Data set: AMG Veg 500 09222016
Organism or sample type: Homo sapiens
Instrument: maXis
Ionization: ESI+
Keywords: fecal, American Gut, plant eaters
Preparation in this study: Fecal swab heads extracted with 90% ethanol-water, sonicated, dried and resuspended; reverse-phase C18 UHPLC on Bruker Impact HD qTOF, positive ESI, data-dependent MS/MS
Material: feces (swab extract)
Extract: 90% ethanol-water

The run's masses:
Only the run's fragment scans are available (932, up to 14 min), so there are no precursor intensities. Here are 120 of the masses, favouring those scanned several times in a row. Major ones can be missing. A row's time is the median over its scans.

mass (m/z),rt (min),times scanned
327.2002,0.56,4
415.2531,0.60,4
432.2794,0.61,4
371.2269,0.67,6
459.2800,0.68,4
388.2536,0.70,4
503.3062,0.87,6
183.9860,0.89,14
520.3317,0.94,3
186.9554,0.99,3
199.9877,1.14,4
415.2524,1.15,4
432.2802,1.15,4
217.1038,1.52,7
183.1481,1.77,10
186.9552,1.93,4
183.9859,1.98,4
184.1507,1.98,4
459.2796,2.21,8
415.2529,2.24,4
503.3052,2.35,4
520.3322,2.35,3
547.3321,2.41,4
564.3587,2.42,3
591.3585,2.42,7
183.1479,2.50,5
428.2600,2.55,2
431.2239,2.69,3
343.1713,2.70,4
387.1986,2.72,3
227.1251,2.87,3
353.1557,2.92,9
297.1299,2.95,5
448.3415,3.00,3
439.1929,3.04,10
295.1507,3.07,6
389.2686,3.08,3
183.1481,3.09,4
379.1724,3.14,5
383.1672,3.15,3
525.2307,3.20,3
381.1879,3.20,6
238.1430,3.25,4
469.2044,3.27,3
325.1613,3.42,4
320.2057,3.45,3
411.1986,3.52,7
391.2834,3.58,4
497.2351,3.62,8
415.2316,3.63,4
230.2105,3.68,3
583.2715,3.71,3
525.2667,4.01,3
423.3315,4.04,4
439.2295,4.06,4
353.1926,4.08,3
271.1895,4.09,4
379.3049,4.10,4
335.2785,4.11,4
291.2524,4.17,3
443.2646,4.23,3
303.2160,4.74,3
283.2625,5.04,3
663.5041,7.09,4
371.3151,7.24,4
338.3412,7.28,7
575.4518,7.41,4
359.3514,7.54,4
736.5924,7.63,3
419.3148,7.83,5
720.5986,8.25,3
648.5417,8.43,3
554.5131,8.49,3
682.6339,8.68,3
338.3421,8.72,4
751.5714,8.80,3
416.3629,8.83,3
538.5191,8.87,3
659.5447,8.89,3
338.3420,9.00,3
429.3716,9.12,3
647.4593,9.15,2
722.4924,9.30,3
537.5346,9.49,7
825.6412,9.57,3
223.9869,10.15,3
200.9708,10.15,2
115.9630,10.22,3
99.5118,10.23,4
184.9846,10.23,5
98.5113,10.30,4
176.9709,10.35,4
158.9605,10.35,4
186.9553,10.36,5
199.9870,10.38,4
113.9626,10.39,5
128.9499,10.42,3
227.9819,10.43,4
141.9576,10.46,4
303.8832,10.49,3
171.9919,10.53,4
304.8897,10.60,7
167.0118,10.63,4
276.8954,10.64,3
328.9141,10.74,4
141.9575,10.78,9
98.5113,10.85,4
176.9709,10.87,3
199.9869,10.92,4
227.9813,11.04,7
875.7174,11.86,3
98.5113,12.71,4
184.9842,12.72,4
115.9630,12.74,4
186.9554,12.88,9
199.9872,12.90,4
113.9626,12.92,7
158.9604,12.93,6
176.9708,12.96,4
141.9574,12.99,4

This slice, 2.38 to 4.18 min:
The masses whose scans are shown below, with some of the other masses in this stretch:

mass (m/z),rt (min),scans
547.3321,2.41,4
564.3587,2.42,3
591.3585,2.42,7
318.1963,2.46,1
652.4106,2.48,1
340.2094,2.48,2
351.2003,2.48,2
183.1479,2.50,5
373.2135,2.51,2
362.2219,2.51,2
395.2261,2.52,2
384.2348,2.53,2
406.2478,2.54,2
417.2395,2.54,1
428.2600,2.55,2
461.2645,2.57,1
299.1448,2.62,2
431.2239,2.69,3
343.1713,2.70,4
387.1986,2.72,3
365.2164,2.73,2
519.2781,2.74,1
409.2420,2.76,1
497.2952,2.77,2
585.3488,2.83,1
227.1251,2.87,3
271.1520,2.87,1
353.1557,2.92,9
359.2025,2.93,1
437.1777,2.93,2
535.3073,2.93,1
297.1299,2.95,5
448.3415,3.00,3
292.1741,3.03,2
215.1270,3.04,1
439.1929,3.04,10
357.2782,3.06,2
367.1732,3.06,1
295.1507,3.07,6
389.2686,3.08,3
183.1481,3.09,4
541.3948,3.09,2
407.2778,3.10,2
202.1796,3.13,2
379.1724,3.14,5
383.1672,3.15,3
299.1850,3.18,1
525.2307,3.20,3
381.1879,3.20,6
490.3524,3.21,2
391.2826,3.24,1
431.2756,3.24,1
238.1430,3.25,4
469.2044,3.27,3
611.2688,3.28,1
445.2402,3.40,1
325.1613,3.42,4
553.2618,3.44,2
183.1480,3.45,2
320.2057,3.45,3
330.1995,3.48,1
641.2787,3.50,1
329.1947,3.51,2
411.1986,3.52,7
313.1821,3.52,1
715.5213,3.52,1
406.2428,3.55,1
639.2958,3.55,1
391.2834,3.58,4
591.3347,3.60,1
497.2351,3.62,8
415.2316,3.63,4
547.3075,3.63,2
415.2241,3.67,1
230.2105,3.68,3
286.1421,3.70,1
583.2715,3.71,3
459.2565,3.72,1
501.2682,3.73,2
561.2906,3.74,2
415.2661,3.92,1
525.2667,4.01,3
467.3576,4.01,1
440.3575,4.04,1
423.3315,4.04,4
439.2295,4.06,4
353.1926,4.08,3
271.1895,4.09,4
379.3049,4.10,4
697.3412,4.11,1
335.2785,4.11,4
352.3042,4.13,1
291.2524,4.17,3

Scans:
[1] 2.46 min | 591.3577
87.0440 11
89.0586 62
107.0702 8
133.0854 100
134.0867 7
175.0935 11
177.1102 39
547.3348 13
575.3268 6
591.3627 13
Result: [M+H]+ of C26H54O14, probably HO-PEG13-OH, OCCOCCOCCOCCOCCOCCOCCOCCOCCOCCOCCOCCOCCO. Likely class: Organooxygen compounds.
Peaks:
177.1102 = C8H17O4+ (piece *CCOCCOCCOCCO)
133.0854 = C6H13O3+ (piece *CCOCCOCCO)
107.0702 = C4H11O3+ (piece *OCCOCCO)
89.0586 = C4H9O2+ (piece *CCOCCO)
87.0440 = C4H7O2+
Structure candidates for C26H54O14 [M+H]+, most likely first:
HO-PEG13-OH, OCCOCCOCCOCCOCCOCCOCCOCCOCCOCCOCCOCCOCCO (88%)
not listed (12%)

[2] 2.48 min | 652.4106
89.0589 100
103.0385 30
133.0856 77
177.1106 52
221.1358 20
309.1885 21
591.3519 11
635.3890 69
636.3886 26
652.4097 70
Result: [M+NH4]+ of C28H58O15, probably HO-PEG14-OH, OCCOCCOCCOCCOCCOCCOCCOCCOCCOCCOCCOCCOCCOCCO. Likely class: Organooxygen compounds.
Peaks:
652.4097 = C28H62NO15+ precursor
591.3519 = C26H55O14+ (piece *OCCOCCOCCOCCOCCOCCOCCOCCOCCOCCOCCOCCOCCO)
309.1885 = C14H29O7+ (piece *CCOCCOCCOCCOCCOCCOCCO)
221.1358 = C10H21O5+ (piece *CCOCCOCCOCCOCCO)
177.1106 = C8H17O4+ (piece *CCOCCOCCOCCO)
133.0856 = C6H13O3+ (piece *CCOCCOCCO)
103.0385 = C4H7O3+
89.0589 = C4H9O2+ (piece *CCOCCO)
Structure candidates for C28H58O15 [M+NH4]+, most likely first:
HO-PEG14-OH, OCCOCCOCCOCCOCCOCCOCCOCCOCCOCCOCCOCCOCCOCCO (83%)
not listed (17%)

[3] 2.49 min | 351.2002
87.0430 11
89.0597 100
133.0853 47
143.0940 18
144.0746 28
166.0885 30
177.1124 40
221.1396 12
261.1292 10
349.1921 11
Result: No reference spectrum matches. No formula scored well.

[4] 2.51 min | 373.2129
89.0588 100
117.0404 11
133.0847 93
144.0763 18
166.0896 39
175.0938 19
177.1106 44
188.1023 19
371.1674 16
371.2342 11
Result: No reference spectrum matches. No formula scored well.

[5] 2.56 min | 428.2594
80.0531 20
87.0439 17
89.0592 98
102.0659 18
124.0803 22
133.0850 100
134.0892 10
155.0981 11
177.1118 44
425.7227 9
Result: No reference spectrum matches. No formula scored well.

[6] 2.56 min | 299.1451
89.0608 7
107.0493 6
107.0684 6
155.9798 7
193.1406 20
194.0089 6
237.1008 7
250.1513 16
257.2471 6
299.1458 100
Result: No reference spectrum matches. No formula scored well.

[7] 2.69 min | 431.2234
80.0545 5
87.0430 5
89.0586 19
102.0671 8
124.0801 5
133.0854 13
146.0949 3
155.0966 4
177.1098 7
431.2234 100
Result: Tentative composition C19H36NaO9+. This ion alone may not settle the call.
Peaks:
431.2234 = C19H36NaO9+ precursor
177.1098 = C8H17O4+
133.0854 = C6H13O3+
89.0586 = C4H9O2+
87.0430 = C4H7O2+

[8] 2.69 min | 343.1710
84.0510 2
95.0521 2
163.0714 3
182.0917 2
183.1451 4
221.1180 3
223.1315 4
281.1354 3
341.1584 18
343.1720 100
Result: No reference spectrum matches. No formula scored well.

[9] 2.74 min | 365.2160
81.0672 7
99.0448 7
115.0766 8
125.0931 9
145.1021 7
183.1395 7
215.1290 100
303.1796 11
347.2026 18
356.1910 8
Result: Ion formula C17H33O8+; adduct and structure open. This scan alone may not settle the call.

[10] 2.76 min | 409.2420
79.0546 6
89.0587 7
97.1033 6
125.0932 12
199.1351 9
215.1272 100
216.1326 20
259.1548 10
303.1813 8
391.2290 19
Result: Likely formula C19H36O9 ([M+H]+, ion C19H37O9+). This scan alone may not settle the call.
Peaks:
391.2290 = C19H35O8+
215.1272 = C11H19O4+
89.0587 = C4H9O2+
Structure candidates for C19H36O9 [M+H]+, most likely first:
O=C(O)CCCCCCCC(=O)OCCOCCOCCOCCOCCO (in silico) (16%)
not listed (84%)

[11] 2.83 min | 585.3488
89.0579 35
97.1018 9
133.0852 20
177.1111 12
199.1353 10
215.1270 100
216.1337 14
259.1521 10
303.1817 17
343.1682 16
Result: Likely formula C27H52O13 ([M+H]+, ion C27H53O13+). This scan alone may not settle the call.
Peaks:
259.1521 = C13H23O5+
215.1270 = C11H19O4+
177.1111 = C8H17O4+
133.0852 = C6H13O3+
Structure candidates for C27H52O13 [M+H]+, most likely first:
O=C(O)CCCCCCCC(=O)OCCOCCOCCOCCOCCOCCOCCOCCOCCO (in silico) (14%)
O=C(CCCCCCCC(=O)OCCOCCOCCOCCOCCO)OCCOCCOCCOCCO (in silico) (3%)
not listed (83%)

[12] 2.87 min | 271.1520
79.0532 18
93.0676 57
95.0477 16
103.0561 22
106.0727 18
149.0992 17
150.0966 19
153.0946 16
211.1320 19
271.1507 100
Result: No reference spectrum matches. No formula scored well.

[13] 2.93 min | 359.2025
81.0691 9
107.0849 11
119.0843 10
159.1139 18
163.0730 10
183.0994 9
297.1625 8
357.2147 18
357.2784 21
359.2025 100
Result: Tentative composition C22H31O2S+. This scan alone may not settle the call.

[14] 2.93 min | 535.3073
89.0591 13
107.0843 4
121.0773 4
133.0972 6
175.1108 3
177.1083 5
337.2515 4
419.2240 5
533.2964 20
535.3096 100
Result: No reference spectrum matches. No formula scored well.

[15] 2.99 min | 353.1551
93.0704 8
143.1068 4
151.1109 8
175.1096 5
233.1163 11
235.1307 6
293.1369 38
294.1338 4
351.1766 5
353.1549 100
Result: Tentative composition C16H26NaO7+. This scan alone may not settle the call.
Peaks:
353.1549 = C16H26NaO7+ precursor
293.1369 = C16H21O5+
235.1307 = C14H19O3+
233.1163 = C14H17O3+
175.1096 = C12H15O+
151.1109 = C10H15O+

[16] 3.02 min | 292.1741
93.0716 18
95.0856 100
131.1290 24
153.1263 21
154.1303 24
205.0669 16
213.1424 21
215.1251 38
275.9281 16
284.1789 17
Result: Tentative composition C13H26NO6+. This ion alone may not settle the call.
Peaks:
215.1251 = C11H19O4+
153.1263 = C10H17O+
95.0856 = C7H11+

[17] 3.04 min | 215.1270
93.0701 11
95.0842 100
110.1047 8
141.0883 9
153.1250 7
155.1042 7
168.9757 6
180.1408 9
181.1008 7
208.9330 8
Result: Likely formula C11H18O4 ([M+H]+, ion C11H19O4+). This scan alone may not settle the call.
Peaks:
95.0842 = C7H11+
Structure candidates for C11H18O4 [M+H]+, most likely first:
[2-(acetyloxymethyl)cyclopentyl]methyl acetate, CC(=O)OCC1CCCC1COC(C)=O (8%)
[1-(acetyloxymethyl)cyclopentyl]methyl acetate, CC(=O)OCC1(COC(C)=O)CCCC1 (5%)
[(1R,2R)-2-acetyloxycycloheptyl] acetate, CC(=O)OC1CCCCCC1OC(C)=O (3%)
not listed (84%)

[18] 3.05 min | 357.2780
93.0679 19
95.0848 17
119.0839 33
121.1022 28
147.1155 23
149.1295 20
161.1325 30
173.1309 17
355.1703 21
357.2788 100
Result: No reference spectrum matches. No formula scored well.

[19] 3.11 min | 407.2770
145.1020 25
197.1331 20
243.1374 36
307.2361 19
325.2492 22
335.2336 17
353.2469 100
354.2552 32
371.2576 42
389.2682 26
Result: Tentative composition C24H39O5+.

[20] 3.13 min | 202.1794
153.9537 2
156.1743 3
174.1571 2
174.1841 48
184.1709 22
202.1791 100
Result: Likely formula C11H23NO2 ([M+H]+, ion C11H24NO2+). This scan alone may not settle the call.
Peaks:
202.1791 = C11H24NO2+ precursor
174.1841 = C10H24NO+
156.1743 = C10H22N+

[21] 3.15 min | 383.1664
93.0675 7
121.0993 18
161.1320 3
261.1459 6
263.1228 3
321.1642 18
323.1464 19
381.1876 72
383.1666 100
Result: Likely formula C17H28O8 ([M+Na]+, ion C17H28NaO8+).

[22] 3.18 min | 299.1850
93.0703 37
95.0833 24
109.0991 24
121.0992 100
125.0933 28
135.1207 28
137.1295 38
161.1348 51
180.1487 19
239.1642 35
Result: Tentative composition C16H27O5+.

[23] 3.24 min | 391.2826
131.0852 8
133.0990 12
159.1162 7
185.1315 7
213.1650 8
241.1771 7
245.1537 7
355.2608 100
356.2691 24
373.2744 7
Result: Tentative composition C24H39O4+. This scan alone may not settle the call.
Peaks:
356.2691 = C24H36O2+•
355.2608 = C24H35O2+
241.1771 = C14H25O3+
185.1315 = C14H17+
159.1162 = C12H15+
131.0852 = C10H11+
Structure candidates for C24H38O4 [M+H]+, most likely first:
12-Ketolithocholic acid, CC(CCC(=O)O)C1CCC2C3CCC4CC(O)CCC4(C)C3CC(=O)C12C (9%)
3beta-Hydroxy-11-oxo-5beta-cholan-24-oic Acid, CC(CCC(=O)O)C1CCC2C3CCC4CC(O)CCC4(C)C3C(=O)CC12C (5%)
not listed (86%)

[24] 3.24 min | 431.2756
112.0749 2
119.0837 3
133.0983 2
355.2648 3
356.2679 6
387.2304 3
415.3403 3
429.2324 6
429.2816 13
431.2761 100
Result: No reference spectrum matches. No formula scored well.

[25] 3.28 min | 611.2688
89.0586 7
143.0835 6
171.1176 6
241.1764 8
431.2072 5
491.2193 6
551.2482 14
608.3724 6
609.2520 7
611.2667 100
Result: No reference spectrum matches. No formula scored well.

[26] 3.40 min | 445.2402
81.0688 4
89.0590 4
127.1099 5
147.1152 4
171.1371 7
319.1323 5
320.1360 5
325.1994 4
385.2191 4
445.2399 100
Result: Likely formula C20H38O9 ([M+Na]+, ion C20H38NaO9+). This scan alone may not settle the call.
Peaks:
445.2399 = C20H38NaO9+ precursor
385.2191 = C20H33O7+
325.1994 = C18H29O5+
319.1323 = C12H24NaO8+
171.1371 = C10H19O2+
147.1152 = C11H15+
127.1099 = C8H15O+
89.0590 = C4H9O2+
81.0688 = C6H9+
Structure candidates for C20H38O9 [M+Na]+, most likely first:
CCCCCCCC(=O)OCCOCCOCCOCCOCCOCC(=O)O (42%)
CCCCC(CC)C(=O)OCCOCCOCCOCCOCCOCC(=O)O (5%)
not listed (53%)

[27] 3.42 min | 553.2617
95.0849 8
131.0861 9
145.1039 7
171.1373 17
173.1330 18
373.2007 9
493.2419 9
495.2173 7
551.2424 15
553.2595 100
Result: Ion formula C26H42NaO11+; adduct and structure open. This scan alone may not settle the call.

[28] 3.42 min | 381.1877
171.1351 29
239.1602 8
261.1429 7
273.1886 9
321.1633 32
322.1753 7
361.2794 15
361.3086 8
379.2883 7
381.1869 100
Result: Tentative composition C18H30NaO7+.

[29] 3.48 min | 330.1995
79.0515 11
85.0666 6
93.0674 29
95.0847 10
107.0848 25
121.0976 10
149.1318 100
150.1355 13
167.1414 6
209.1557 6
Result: Likely formula C17H28O6 ([M+H]+, ion C17H29O6+). The selected precursor is its M+1 isotope peak.

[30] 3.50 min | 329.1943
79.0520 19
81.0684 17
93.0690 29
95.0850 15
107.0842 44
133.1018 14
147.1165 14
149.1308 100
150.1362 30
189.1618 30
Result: Likely formula C17H28O6 ([M+H]+, ion C17H29O6+). Likely class: Carboxylic acids and derivatives.
Peaks:
189.1618 = C14H21+
149.1308 = C11H17+
147.1165 = C11H15+
107.0842 = C8H11+
95.0850 = C7H11+
93.0690 = C7H9+
81.0684 = C6H9+

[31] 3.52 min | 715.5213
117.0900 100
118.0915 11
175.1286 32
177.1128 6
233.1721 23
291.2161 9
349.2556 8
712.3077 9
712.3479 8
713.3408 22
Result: Tentatively PPG (12), CC(O)COC(C)COC(C)COC(C)COC(C)COC(C)COC(C)COC(C)COC(C)COC(C)COC(C)COC(C)CO or a related isomer (C36H74O13, [M+H]+).
Peaks:
349.2556 = C18H37O6+
233.1721 = C12H25O4+
117.0900 = C6H13O2+
Structure candidates for C36H74O13 [M+H]+, most likely first:
PPG (12), CC(O)COC(C)COC(C)COC(C)COC(C)COC(C)COC(C)COC(C)COC(C)COC(C)COC(C)COC(C)CO (43%)
not listed (57%)

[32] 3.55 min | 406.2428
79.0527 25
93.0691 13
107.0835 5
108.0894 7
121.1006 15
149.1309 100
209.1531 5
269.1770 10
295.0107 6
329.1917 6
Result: Likely formula C19H32O8 ([M+NH4]+, ion C19H36NO8+).
Peaks:
329.1917 = C17H29O6+
149.1309 = C11H17+
121.1006 = C9H13+
93.0691 = C7H9+
79.0527 = C6H7+

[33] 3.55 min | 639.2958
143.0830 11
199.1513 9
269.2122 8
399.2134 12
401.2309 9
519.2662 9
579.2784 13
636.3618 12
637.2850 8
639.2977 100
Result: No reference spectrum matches. No formula scored well.

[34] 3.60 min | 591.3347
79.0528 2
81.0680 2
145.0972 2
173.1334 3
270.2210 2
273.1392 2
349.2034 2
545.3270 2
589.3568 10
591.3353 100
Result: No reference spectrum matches. No formula scored well. Losses from the precursor: CH2O2 to 545.3270.

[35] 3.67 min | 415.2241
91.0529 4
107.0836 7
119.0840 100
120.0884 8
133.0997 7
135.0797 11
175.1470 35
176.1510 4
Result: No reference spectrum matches. Tentative formulas, best first: C23H31N2O5+, score 0.14.

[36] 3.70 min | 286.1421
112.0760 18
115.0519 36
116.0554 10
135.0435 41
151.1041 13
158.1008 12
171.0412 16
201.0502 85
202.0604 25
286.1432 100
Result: Tentative composition C17H20NO3+.

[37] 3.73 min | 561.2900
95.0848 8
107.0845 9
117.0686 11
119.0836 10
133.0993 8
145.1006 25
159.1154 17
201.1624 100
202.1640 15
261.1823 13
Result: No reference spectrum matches. No formula scored well.

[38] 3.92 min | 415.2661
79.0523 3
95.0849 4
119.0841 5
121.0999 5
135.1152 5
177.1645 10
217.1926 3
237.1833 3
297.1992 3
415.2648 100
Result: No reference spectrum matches. No formula scored well.

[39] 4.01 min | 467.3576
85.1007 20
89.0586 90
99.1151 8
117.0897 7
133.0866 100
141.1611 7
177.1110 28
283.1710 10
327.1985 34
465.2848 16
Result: Likely formula C24H50O8 ([M+H]+, ion C24H51O8+).
Peaks:
327.1985 = C14H31O8+
283.1710 = C12H27O7+
177.1110 = C8H17O4+
117.0897 = C6H13O2+
99.1151 = C7H15+
89.0586 = C4H9O2+
85.1007 = C6H13+
Structure candidates for C24H50O8 [M+H]+, most likely first:
CCCCCCCCCCOCCOCCOCCOCCOCCOCCOCCO (47%)
not listed (53%)

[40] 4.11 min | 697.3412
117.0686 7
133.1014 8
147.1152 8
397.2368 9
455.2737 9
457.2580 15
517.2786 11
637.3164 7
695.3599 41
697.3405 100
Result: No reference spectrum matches. No formula scored well. Losses from the precursor: C2H4O2 to 637.3164.

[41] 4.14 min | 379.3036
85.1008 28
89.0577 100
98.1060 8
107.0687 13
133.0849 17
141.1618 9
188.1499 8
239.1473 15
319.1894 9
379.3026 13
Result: Ion formula C20H43O6+; adduct and structure open. This scan alone may not settle the call. Some main peaks are unassigned, so the spectrum may be mixed.

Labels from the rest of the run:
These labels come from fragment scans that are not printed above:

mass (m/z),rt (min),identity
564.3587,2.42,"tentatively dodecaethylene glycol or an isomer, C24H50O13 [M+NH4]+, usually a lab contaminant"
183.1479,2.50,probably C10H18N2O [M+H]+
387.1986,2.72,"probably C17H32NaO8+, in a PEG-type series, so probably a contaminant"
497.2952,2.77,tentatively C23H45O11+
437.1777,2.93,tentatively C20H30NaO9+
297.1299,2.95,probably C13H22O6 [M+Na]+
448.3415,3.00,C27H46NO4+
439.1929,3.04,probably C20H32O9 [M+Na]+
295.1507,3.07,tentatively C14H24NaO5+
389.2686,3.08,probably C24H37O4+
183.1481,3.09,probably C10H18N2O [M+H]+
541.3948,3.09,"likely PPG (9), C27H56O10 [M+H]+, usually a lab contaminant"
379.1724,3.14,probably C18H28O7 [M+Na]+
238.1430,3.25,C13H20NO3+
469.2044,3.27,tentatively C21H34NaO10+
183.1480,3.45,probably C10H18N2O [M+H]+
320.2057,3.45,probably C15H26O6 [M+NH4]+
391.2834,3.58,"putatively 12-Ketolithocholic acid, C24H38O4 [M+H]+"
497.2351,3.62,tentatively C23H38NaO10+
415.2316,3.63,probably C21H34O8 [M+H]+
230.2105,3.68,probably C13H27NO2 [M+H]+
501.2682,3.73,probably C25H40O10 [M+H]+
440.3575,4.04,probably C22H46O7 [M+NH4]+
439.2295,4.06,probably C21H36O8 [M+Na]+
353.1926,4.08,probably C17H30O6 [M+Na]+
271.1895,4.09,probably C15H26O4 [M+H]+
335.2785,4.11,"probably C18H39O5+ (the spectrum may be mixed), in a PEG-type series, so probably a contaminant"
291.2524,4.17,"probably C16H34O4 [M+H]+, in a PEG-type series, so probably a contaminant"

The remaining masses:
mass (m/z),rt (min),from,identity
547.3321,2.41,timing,"probably [M+H]+ of the molecule that gives 564.3587 (tentatively dodecaethylene glycol or an isomer), usually a lab contaminant"
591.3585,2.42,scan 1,"likely HO-PEG13-OH, C26H54O14 [M+H]+, usually a lab contaminant"
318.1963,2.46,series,"likely an ethoxylated polymer, one of a series with steps of C2H4O"
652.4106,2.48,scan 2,"likely HO-PEG14-OH, C28H58O15 [M+NH4]+, usually a lab contaminant"
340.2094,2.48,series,"likely an ethoxylated polymer, one of a series with steps of C2H4O"
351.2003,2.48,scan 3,unlabelled
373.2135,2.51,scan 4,unlabelled
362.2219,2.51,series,"likely an ethoxylated polymer, one of a series with steps of C2H4O"
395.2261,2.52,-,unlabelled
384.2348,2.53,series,"likely an ethoxylated polymer, one of a series with steps of C2H4O"
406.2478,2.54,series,"likely an ethoxylated polymer, one of a series with steps of C2H4O"
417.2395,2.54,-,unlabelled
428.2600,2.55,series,"likely an ethoxylated polymer, one of a series with steps of C2H4O"
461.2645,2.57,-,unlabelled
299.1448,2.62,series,"likely an ethoxylated polymer, one of a series with steps of C2H4O"
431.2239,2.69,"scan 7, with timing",probably [M+Na]+ of the molecule that gives 409.2420 (C19H36O9)
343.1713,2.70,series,"likely an ethoxylated polymer, one of a series with steps of C2H4O"
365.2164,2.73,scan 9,probably C17H33O8+
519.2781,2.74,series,"likely an ethoxylated polymer, one of a series with steps of C2H4O"
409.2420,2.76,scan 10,probably C19H36O9 [M+H]+
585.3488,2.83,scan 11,probably C27H52O13 [M+H]+
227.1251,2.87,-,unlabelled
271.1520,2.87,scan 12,unlabelled
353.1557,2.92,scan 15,tentatively C16H26NaO7+
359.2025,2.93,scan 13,tentatively C22H31O2S+
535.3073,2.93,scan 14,unlabelled
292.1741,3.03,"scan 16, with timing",probably [M+NH4]+ of the molecule that gives 297.1299 (C13H22O6)
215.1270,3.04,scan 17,probably C11H18O4 [M+H]+
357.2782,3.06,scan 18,unlabelled
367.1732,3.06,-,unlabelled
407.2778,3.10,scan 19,tentatively C24H39O5+
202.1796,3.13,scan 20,probably C11H23NO2 [M+H]+
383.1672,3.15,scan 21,probably C17H28O8 [M+Na]+
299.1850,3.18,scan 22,tentatively C16H27O5+
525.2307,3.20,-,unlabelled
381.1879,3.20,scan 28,tentatively C18H30NaO7+
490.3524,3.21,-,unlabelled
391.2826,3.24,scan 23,tentatively C24H39O4+
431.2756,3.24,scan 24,unlabelled
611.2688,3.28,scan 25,unlabelled
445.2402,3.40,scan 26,probably C20H38O9 [M+Na]+
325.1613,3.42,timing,probably [M+Na]+ of the molecule that gives 320.2057 (C15H26O6)
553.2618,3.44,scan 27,probably C26H42NaO11+
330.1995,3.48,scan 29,perhaps an isotope peak of C17H29O6+
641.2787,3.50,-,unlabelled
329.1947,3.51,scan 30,probably C17H28O6 [M+H]+
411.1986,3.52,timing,probably [M+Na]+ of the molecule that gives 406.2428 (C19H32O8)
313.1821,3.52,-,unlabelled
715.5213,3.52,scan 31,"tentatively PPG (12) or an isomer, C36H74O13 [M+H]+, usually a lab contaminant"
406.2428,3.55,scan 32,probably C19H32O8 [M+NH4]+
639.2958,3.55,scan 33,unlabelled
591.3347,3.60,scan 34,unlabelled
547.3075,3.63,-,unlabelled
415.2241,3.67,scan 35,unlabelled
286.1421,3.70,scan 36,tentatively C17H20NO3+
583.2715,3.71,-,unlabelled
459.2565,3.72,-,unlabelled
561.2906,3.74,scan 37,unlabelled
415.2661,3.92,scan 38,unlabelled
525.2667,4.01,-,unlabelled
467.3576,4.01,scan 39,"probably C24H50O8 [M+H]+, in a PEG-type series, so probably a contaminant"
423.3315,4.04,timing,probably [M+H]+ of the molecule that gives 440.3575 (C22H46O7)
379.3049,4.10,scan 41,"probably C20H43O6+ (the spectrum may be mixed), in a PEG-type series, so probably a contaminant"
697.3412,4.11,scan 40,unlabelled
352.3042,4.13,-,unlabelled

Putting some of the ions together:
- At 2.42 min, 2 masses probably come from one molecule, tentatively dodecaethylene glycol or an isomer (C24H50O13), usually a lab contaminant: 564.3587 [M+NH4]+ and 547.3321 [M+H]+.
- At 2.76 min, 2 masses probably come from one molecule, C19H36O9: 409.2420 [M+H]+ and 431.2239 [M+Na]+.
- At 2.95 min, 2 masses probably come from one molecule, C13H22O6: 297.1299 [M+Na]+ and 292.1741 [M+NH4]+.
- At 3.45 min, 2 masses probably come from one molecule, C15H26O6: 320.2057 [M+NH4]+ and 325.1613 [M+Na]+.
- At 3.55 min, 2 masses probably come from one molecule, C19H32O8: 406.2428 [M+NH4]+ and 411.1986 [M+Na]+.
- At 4.04 min, 2 masses probably come from one molecule, C22H46O7: 440.3575 [M+NH4]+ and 423.3315 [M+H]+.